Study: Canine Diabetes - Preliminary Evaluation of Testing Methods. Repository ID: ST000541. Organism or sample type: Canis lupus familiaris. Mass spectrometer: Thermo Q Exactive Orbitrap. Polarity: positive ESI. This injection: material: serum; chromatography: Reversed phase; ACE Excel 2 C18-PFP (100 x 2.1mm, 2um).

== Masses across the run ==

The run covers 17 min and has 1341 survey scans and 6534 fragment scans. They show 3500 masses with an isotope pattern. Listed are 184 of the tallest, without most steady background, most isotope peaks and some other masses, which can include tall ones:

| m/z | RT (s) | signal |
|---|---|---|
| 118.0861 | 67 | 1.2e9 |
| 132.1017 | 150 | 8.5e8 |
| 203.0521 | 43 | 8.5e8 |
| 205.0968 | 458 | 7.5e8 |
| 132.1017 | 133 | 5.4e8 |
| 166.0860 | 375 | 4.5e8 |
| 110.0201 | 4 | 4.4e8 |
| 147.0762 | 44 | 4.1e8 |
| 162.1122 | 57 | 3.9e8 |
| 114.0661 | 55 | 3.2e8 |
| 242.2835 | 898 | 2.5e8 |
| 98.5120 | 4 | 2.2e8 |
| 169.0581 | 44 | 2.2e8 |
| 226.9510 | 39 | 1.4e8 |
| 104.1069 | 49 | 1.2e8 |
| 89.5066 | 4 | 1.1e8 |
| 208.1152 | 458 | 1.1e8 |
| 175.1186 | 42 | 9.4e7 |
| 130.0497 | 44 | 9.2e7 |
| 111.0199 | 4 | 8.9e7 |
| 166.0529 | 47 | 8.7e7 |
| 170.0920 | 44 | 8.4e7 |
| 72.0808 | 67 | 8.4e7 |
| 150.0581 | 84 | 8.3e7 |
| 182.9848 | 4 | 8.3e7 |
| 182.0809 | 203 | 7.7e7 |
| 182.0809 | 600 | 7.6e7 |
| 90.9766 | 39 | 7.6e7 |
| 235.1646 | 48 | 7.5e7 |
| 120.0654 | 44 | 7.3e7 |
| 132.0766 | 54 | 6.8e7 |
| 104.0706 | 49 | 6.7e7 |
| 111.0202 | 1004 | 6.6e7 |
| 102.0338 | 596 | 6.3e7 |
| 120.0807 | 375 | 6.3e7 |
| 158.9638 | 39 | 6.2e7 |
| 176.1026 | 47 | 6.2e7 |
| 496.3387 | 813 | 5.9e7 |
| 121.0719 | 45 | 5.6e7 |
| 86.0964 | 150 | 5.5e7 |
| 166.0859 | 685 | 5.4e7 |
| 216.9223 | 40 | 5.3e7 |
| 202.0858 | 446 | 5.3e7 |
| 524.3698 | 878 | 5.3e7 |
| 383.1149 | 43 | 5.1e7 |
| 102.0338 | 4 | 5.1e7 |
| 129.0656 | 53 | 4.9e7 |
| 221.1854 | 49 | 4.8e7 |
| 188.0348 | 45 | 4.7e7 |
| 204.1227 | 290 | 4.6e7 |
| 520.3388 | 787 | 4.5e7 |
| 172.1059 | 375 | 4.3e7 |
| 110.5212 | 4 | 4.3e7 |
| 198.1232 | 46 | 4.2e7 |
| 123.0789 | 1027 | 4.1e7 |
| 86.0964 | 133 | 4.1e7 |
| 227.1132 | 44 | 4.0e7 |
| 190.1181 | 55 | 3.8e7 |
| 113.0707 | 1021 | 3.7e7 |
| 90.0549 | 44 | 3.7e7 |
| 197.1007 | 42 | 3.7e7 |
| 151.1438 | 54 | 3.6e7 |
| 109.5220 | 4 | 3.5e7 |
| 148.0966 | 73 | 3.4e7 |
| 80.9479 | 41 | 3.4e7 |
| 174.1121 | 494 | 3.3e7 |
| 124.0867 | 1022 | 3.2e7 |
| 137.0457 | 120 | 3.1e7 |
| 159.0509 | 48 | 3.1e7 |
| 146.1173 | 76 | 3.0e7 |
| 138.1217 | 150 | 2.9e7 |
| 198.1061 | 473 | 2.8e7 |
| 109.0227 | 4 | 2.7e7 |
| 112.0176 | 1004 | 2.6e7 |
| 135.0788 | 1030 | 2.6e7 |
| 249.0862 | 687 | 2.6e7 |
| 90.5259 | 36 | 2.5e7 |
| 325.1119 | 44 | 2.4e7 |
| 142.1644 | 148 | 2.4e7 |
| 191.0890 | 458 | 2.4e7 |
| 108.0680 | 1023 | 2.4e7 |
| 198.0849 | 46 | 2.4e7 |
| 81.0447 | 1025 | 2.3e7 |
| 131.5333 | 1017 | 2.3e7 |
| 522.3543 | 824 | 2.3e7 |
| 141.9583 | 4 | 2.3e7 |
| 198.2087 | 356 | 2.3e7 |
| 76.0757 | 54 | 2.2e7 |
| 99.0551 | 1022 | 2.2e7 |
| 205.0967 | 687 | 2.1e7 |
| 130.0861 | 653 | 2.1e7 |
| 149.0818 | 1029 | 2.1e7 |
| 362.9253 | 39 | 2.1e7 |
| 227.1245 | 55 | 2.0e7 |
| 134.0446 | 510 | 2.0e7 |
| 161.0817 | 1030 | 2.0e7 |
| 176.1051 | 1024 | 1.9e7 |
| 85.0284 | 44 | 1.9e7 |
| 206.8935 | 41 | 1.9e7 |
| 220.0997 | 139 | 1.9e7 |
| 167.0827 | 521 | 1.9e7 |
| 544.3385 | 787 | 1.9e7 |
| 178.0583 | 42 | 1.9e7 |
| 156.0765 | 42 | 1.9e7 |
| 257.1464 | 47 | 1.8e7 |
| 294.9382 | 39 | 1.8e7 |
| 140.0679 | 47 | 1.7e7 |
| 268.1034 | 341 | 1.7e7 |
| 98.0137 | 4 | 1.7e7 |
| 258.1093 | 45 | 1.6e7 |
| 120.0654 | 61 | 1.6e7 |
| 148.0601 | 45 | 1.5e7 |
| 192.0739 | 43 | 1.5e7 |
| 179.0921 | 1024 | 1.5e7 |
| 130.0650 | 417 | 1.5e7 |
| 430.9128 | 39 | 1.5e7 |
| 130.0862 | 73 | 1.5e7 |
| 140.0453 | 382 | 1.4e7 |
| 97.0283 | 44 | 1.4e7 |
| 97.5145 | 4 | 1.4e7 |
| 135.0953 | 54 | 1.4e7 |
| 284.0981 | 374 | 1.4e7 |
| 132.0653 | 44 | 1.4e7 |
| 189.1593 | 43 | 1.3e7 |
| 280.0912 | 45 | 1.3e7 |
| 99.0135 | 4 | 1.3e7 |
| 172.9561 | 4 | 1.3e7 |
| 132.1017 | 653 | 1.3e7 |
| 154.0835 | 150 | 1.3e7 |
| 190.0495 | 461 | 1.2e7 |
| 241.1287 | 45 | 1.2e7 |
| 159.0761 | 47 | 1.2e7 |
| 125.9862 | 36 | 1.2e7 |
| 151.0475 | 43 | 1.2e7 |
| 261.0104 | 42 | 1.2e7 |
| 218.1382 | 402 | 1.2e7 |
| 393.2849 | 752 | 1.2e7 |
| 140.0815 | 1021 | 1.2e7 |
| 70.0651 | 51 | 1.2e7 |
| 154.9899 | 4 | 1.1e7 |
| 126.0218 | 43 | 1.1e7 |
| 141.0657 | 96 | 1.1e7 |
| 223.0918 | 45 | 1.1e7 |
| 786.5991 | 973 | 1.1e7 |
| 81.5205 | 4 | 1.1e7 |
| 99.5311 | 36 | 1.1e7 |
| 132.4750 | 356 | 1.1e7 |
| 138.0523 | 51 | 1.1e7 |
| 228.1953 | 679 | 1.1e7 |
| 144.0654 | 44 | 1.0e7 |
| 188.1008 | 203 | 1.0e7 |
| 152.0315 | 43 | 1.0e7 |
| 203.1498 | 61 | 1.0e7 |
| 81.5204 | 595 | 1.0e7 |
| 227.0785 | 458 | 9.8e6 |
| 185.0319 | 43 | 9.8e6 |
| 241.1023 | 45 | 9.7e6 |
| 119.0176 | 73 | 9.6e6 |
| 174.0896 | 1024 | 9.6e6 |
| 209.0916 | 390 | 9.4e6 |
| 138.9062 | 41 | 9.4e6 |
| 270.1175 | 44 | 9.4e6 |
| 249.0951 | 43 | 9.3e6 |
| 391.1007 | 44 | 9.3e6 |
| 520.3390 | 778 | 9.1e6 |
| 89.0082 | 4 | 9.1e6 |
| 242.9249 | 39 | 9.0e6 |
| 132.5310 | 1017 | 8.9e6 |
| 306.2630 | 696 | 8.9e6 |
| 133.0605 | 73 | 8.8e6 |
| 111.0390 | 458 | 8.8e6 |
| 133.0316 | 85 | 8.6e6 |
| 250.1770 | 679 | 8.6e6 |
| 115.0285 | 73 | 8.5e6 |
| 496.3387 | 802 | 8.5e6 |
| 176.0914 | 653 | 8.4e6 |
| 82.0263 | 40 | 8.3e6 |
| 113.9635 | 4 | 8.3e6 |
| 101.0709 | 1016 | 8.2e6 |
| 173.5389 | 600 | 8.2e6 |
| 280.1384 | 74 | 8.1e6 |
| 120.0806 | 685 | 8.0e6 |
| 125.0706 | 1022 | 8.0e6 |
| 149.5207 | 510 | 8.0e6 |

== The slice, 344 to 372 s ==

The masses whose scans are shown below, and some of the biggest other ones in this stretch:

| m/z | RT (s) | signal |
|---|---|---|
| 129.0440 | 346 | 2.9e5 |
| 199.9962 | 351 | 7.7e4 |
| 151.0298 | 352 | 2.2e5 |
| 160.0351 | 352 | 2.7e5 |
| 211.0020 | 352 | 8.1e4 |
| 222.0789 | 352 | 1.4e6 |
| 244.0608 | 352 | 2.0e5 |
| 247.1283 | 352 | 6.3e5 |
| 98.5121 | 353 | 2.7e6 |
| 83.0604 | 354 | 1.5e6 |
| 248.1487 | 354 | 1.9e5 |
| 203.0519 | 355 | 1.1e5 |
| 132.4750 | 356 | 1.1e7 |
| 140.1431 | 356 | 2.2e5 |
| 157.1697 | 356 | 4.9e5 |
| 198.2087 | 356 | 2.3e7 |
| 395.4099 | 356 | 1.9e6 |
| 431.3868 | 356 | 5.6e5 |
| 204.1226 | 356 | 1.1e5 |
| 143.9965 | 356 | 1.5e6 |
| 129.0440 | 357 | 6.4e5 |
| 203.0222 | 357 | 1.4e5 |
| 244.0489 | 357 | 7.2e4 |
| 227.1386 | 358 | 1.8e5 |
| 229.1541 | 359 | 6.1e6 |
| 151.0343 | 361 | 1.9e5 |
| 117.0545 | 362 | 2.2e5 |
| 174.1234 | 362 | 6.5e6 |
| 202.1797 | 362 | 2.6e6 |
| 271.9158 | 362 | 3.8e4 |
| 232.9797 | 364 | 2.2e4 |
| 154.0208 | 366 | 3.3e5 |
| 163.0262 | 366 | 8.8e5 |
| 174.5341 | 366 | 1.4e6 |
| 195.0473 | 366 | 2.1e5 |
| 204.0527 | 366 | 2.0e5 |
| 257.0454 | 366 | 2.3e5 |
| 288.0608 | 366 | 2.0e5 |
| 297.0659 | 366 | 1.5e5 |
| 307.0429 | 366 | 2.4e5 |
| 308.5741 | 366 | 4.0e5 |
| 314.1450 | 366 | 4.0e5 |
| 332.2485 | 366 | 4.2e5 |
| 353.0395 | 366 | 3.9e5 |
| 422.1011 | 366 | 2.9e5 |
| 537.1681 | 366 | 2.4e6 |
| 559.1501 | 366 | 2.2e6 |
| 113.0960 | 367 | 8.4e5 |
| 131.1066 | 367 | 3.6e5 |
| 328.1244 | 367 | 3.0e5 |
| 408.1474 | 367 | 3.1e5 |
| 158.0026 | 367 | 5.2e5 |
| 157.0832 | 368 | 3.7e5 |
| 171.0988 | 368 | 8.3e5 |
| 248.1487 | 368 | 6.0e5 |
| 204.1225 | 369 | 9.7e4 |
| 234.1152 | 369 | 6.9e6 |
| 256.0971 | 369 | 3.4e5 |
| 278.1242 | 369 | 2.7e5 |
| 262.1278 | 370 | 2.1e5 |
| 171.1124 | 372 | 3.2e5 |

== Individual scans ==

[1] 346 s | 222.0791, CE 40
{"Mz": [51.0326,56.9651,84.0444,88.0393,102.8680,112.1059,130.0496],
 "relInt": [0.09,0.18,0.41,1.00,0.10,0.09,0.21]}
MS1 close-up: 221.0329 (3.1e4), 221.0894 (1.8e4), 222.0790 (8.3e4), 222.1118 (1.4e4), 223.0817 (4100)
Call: Likely formula C8H15NO4S ([M+H]+, ion C8H16NO4S+).

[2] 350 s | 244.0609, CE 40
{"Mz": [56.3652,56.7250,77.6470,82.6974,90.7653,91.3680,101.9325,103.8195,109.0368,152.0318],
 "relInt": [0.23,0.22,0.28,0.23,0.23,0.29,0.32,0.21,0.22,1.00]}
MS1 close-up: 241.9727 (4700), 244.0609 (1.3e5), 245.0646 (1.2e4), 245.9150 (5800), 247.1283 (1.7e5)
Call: Comes out with scan 1, and the two masses fit one molecule, C8H15NO4S, as [M+H]+ there and [M+Na]+ here. So this ion is probably C8H15NNaO4S+.

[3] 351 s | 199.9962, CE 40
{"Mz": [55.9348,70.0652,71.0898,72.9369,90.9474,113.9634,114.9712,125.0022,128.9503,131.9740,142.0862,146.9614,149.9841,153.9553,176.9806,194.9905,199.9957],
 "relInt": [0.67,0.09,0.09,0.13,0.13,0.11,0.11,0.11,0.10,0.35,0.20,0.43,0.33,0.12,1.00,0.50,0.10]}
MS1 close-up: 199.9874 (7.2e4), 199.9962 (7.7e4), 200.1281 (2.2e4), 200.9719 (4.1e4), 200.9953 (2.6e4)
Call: Likely inorganic or metal-containing ion. The spectrum may be mixed.

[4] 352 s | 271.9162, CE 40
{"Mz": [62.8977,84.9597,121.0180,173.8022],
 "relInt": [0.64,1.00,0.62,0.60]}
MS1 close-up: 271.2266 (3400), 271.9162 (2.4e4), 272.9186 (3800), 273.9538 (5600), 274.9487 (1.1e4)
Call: Likely inorganic or metal-containing ion.

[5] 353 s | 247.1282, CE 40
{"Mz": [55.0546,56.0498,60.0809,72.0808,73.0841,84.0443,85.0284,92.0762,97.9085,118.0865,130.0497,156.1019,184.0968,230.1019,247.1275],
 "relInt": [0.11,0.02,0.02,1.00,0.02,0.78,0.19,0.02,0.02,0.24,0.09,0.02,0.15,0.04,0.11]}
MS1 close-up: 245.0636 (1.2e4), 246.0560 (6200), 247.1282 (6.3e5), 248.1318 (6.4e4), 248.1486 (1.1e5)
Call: [M+H]+ of C10H18N2O5, probably gamma-glutamylvaline, CC(C)C(NC(=O)CCC(N)C(=O)O)C(=O)O. Likely class: Carboxylic acids and derivatives.
Structure candidates for C10H18N2O5 [M+H]+, most likely first: gamma-glutamylvaline, CC(C)C(NC(=O)CCC(N)C(=O)O)C(=O)O (0.70); 2-amino-5-[[(1S)-1-carboxybutyl]amino]-5-oxopentanoic acid, CCCC(NC(=O)CCC(N)C(=O)O)C(=O)O (0.04); something else (0.26)

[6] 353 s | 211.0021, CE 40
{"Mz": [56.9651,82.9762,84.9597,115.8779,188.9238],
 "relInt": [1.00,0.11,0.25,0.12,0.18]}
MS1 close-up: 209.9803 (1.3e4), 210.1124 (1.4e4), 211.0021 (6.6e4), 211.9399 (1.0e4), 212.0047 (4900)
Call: Likely inorganic or metal-containing ion.

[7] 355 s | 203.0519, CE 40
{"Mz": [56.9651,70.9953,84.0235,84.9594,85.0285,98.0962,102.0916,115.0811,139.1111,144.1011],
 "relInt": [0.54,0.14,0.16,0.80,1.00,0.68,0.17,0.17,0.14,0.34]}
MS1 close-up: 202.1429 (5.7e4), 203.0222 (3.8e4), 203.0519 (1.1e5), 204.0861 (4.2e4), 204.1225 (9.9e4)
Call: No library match. Formula: undetermined.

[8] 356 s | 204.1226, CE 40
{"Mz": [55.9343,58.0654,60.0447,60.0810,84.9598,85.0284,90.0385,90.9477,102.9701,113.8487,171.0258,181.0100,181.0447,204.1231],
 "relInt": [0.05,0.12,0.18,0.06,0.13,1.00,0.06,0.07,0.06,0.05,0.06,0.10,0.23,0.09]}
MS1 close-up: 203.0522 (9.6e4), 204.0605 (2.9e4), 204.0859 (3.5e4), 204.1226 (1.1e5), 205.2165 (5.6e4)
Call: The ion is C9H18NO4+.
Structure candidates for C9H18NO4 [M+H]+, most likely first: Acetylcarnitine, CC(=O)OC(CC(=O)O)C[N+](C)(C)C (0.26); something else (0.74)

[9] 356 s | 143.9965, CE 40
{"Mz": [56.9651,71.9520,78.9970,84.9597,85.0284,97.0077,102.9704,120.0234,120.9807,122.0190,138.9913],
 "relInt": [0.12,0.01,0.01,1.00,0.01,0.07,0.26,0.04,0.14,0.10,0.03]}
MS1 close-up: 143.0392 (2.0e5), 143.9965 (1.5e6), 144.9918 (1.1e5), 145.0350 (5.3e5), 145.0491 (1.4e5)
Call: Reads as calcium adduct ion (CaC4H5N2Na+).

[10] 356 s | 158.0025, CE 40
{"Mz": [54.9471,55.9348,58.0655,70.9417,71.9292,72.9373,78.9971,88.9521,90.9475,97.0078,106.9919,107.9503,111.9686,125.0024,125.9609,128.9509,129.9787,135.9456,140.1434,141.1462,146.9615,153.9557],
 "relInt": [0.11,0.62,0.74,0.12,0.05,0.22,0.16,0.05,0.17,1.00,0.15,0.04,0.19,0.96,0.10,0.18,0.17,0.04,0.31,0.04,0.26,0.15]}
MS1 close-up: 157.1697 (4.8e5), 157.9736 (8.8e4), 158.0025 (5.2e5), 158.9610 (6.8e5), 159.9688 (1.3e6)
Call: Likely inorganic or metal-containing ion. A better scan would help confirm this.

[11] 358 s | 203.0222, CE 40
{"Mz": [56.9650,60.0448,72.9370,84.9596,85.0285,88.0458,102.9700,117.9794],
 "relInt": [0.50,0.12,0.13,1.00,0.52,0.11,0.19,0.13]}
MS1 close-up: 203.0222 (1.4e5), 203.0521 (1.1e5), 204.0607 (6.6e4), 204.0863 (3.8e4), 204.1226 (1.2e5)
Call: Likely inorganic or metal-containing ion.

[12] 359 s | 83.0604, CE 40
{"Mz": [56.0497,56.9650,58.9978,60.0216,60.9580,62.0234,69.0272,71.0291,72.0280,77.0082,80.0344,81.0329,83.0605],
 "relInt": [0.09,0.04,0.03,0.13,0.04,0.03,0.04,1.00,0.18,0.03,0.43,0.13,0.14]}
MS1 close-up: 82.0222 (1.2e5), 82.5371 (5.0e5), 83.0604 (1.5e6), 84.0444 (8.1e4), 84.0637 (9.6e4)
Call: Likely formula C4H6N2 ([M+H]+, ion C4H7N2+). Some main peaks are unassigned, so the spectrum may be mixed.

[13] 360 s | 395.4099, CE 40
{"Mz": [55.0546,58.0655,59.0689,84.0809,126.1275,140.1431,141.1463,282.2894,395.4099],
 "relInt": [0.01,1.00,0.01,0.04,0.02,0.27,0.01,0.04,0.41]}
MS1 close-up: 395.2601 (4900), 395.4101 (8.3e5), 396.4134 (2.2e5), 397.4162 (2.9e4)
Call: [M+H]+ of HALS: 61260-55-7 (C24H50N4); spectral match. CC1(C)CC(NCCCCCCNC2CC(C)(C)NC(C)(C)C2)CC(C)(C)N1

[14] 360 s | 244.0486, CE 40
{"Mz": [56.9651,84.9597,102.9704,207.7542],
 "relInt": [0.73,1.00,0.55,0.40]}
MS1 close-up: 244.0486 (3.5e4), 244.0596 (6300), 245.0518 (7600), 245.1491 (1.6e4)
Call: Likely inorganic or metal-containing ion.

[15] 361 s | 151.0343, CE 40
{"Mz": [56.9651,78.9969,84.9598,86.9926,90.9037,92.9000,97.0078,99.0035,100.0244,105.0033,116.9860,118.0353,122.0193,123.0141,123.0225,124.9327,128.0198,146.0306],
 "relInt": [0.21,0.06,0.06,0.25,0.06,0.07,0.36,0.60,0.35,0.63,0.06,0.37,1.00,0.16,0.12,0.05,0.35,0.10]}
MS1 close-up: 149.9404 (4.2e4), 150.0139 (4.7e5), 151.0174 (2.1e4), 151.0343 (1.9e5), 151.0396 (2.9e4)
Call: Reads as magnesium adduct ion (MgC5H7N2O2+).

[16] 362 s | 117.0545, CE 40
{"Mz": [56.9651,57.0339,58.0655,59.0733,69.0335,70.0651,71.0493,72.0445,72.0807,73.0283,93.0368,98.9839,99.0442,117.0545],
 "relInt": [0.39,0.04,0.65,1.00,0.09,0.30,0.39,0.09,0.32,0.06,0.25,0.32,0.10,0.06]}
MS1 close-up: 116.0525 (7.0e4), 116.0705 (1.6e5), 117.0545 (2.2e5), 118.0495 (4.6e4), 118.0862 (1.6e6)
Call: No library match. Formula: undetermined. Losses from the precursor: CH2O2 to 71.0493.

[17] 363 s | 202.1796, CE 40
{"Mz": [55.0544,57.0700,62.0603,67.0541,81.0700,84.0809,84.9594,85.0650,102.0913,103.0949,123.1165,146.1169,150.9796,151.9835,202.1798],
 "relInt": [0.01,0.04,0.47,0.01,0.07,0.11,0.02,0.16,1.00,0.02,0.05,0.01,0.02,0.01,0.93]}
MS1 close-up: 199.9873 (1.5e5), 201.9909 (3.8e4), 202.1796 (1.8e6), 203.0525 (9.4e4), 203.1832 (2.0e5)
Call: Neutral formula C11H23NO2 ([M+H]+); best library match 4-Hydroxy-1-(2-hydroxyethyl)-2,2,6,6-tetramethylpiperidine, SMILES CC1(C)CC(O)CC(C)(C)N1CCO.

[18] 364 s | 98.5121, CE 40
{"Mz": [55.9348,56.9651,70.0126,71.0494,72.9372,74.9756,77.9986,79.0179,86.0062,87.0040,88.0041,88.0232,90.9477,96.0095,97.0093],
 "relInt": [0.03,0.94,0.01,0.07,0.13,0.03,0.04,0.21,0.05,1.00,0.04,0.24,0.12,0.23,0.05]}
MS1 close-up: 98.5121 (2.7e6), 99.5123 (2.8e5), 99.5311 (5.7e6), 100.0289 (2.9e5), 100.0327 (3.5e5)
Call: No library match. Formula: undetermined.

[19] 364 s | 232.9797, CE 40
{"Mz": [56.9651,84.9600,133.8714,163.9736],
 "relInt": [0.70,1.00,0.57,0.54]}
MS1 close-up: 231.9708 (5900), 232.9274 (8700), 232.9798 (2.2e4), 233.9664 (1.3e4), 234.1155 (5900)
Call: Likely inorganic or metal-containing ion.

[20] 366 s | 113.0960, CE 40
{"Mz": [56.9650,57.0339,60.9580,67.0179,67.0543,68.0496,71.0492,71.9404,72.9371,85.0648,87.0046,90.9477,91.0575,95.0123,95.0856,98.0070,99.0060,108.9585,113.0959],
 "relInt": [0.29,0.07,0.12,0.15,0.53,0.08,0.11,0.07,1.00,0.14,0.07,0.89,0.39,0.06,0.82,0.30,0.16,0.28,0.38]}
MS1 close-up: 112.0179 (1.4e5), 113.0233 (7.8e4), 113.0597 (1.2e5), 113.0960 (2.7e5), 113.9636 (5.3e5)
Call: Fragment formulas: 95.0856 C7H11+, 85.0648 C5H9O+, 71.0492 C4H7O+, 67.0543 C5H7+, 57.0339 C3H5O+. Likely formula C7H12O ([M+H]+, ion C7H13O+). Some main peaks are unassigned, so the spectrum may be mixed. The spectrum may be mixed.

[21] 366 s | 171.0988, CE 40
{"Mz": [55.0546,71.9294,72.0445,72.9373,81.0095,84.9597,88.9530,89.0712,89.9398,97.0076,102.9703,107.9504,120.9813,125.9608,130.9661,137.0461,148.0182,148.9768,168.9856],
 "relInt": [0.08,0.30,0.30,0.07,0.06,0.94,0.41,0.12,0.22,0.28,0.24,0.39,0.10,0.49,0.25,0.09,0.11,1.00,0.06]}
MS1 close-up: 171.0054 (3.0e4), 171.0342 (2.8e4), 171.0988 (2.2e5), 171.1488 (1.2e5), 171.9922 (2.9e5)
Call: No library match. Formula: undetermined. The spectrum may be mixed.

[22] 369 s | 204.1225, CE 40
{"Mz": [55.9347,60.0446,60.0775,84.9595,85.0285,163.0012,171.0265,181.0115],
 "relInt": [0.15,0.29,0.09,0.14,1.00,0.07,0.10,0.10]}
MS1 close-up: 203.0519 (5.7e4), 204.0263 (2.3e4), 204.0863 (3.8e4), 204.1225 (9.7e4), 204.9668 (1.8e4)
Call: The ion is C9H18NO4+.
Structure candidates for C9H18NO4 [M+H]+, most likely first: Acetylcarnitine, CC(=O)OC(CC(=O)O)C[N+](C)(C)C (0.26); something else (0.74)

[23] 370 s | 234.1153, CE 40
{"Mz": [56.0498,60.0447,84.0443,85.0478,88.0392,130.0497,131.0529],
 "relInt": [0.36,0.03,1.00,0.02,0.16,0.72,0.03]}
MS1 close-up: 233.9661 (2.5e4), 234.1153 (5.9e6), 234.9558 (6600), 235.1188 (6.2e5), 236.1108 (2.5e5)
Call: Best ion formula, uncertain: C10H20NO3S+.
Structure candidates, most likely first: CCCC[S+](C)CC(NC(C)=O)C(=O)O as [M]+ (in silico) (0.13); 2-acetamido-3-pentylsulfanylpropanoic acid, CCCCCSCC(NC(C)=O)C(=O)O as [M+H]+ (0.03); something else (0.84)

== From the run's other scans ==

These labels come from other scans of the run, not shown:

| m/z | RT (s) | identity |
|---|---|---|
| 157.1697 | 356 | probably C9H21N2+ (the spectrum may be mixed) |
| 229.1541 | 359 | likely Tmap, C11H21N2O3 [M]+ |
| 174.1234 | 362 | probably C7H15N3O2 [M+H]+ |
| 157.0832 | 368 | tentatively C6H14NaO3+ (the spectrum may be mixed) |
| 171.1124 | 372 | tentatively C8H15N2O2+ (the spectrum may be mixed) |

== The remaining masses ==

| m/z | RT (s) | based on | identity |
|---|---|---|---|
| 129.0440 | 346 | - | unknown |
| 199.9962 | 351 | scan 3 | probably an inorganic or metal-containing ion |
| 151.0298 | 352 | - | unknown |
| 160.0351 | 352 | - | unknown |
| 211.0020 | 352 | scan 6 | probably an inorganic or metal-containing ion |
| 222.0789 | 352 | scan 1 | probably C8H15NO4S [M+H]+ |
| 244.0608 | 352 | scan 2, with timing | probably [M+Na]+ of the molecule that gives 222.0789 (C8H15NO4S) |
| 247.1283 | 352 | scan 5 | likely gamma-glutamylvaline, C10H18N2O5 [M+H]+ |
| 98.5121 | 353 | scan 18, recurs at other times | unknown (perhaps background, or a peak's tail) |
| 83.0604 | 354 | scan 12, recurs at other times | probably C4H6N2 [M+H]+ (the spectrum may be mixed) (perhaps background, or a peak's tail) |
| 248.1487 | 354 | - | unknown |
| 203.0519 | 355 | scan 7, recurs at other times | unknown (perhaps background, or a peak's tail) |
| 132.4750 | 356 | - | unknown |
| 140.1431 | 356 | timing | probably an in-source fragment of the molecule that gives 395.4099 (putatively HALS: 61260-55-7), usually a lab contaminant |
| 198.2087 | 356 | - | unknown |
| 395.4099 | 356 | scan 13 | putatively HALS: 61260-55-7, C24H50N4 [M+H]+, usually a lab contaminant |
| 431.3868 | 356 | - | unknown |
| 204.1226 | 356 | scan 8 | C9H18NO4+ |
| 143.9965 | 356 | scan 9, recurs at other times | probably a calcium adduct ion (perhaps background, or a peak's tail) |
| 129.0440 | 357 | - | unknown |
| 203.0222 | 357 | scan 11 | probably an inorganic or metal-containing ion |
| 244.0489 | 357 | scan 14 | probably an inorganic or metal-containing ion |
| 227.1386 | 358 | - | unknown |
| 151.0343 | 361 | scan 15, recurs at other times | probably a magnesium adduct ion (perhaps background, or a peak's tail) |
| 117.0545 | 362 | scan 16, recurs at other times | unknown (perhaps background, or a peak's tail) |
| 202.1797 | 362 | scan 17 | putatively 4-Hydroxy-1-(2-hydroxyethyl)-2,2,6,6-tetramethylpiperidine, C11H23NO2 [M+H]+, usually a lab contaminant |
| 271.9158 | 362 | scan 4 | probably an inorganic or metal-containing ion |
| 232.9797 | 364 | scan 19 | probably an inorganic or metal-containing ion |
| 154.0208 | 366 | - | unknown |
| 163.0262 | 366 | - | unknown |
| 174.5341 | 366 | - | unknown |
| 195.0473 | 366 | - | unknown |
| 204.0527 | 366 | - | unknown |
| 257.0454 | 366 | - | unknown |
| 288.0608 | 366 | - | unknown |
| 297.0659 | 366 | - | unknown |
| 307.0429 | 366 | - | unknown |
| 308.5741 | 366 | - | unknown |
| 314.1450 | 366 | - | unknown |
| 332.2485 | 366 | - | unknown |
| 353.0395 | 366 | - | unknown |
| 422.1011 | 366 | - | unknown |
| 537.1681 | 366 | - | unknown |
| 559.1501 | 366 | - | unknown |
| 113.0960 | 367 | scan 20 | probably C7H12O [M+H]+ (the spectrum may be mixed) |
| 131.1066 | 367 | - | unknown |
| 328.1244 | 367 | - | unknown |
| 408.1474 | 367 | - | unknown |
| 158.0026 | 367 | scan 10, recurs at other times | probably an inorganic or metal-containing ion (perhaps background, or a peak's tail) |
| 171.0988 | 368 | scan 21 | unknown |
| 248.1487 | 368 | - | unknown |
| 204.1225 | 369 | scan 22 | C9H18NO4+ |
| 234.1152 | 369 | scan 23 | tentatively C10H20NO3S+ |
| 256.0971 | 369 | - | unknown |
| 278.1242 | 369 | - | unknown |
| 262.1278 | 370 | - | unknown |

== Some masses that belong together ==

- At 352 s, 2 masses probably come from one molecule, C8H15NO4S: 222.0789 [M+H]+ and 244.0608 [M+Na]+.
- At 356 s, 2 masses probably come from one molecule, putatively HALS: 61260-55-7 (C24H50N4), usually a lab contaminant: 395.4099 [M+H]+ and 140.1431 fragment.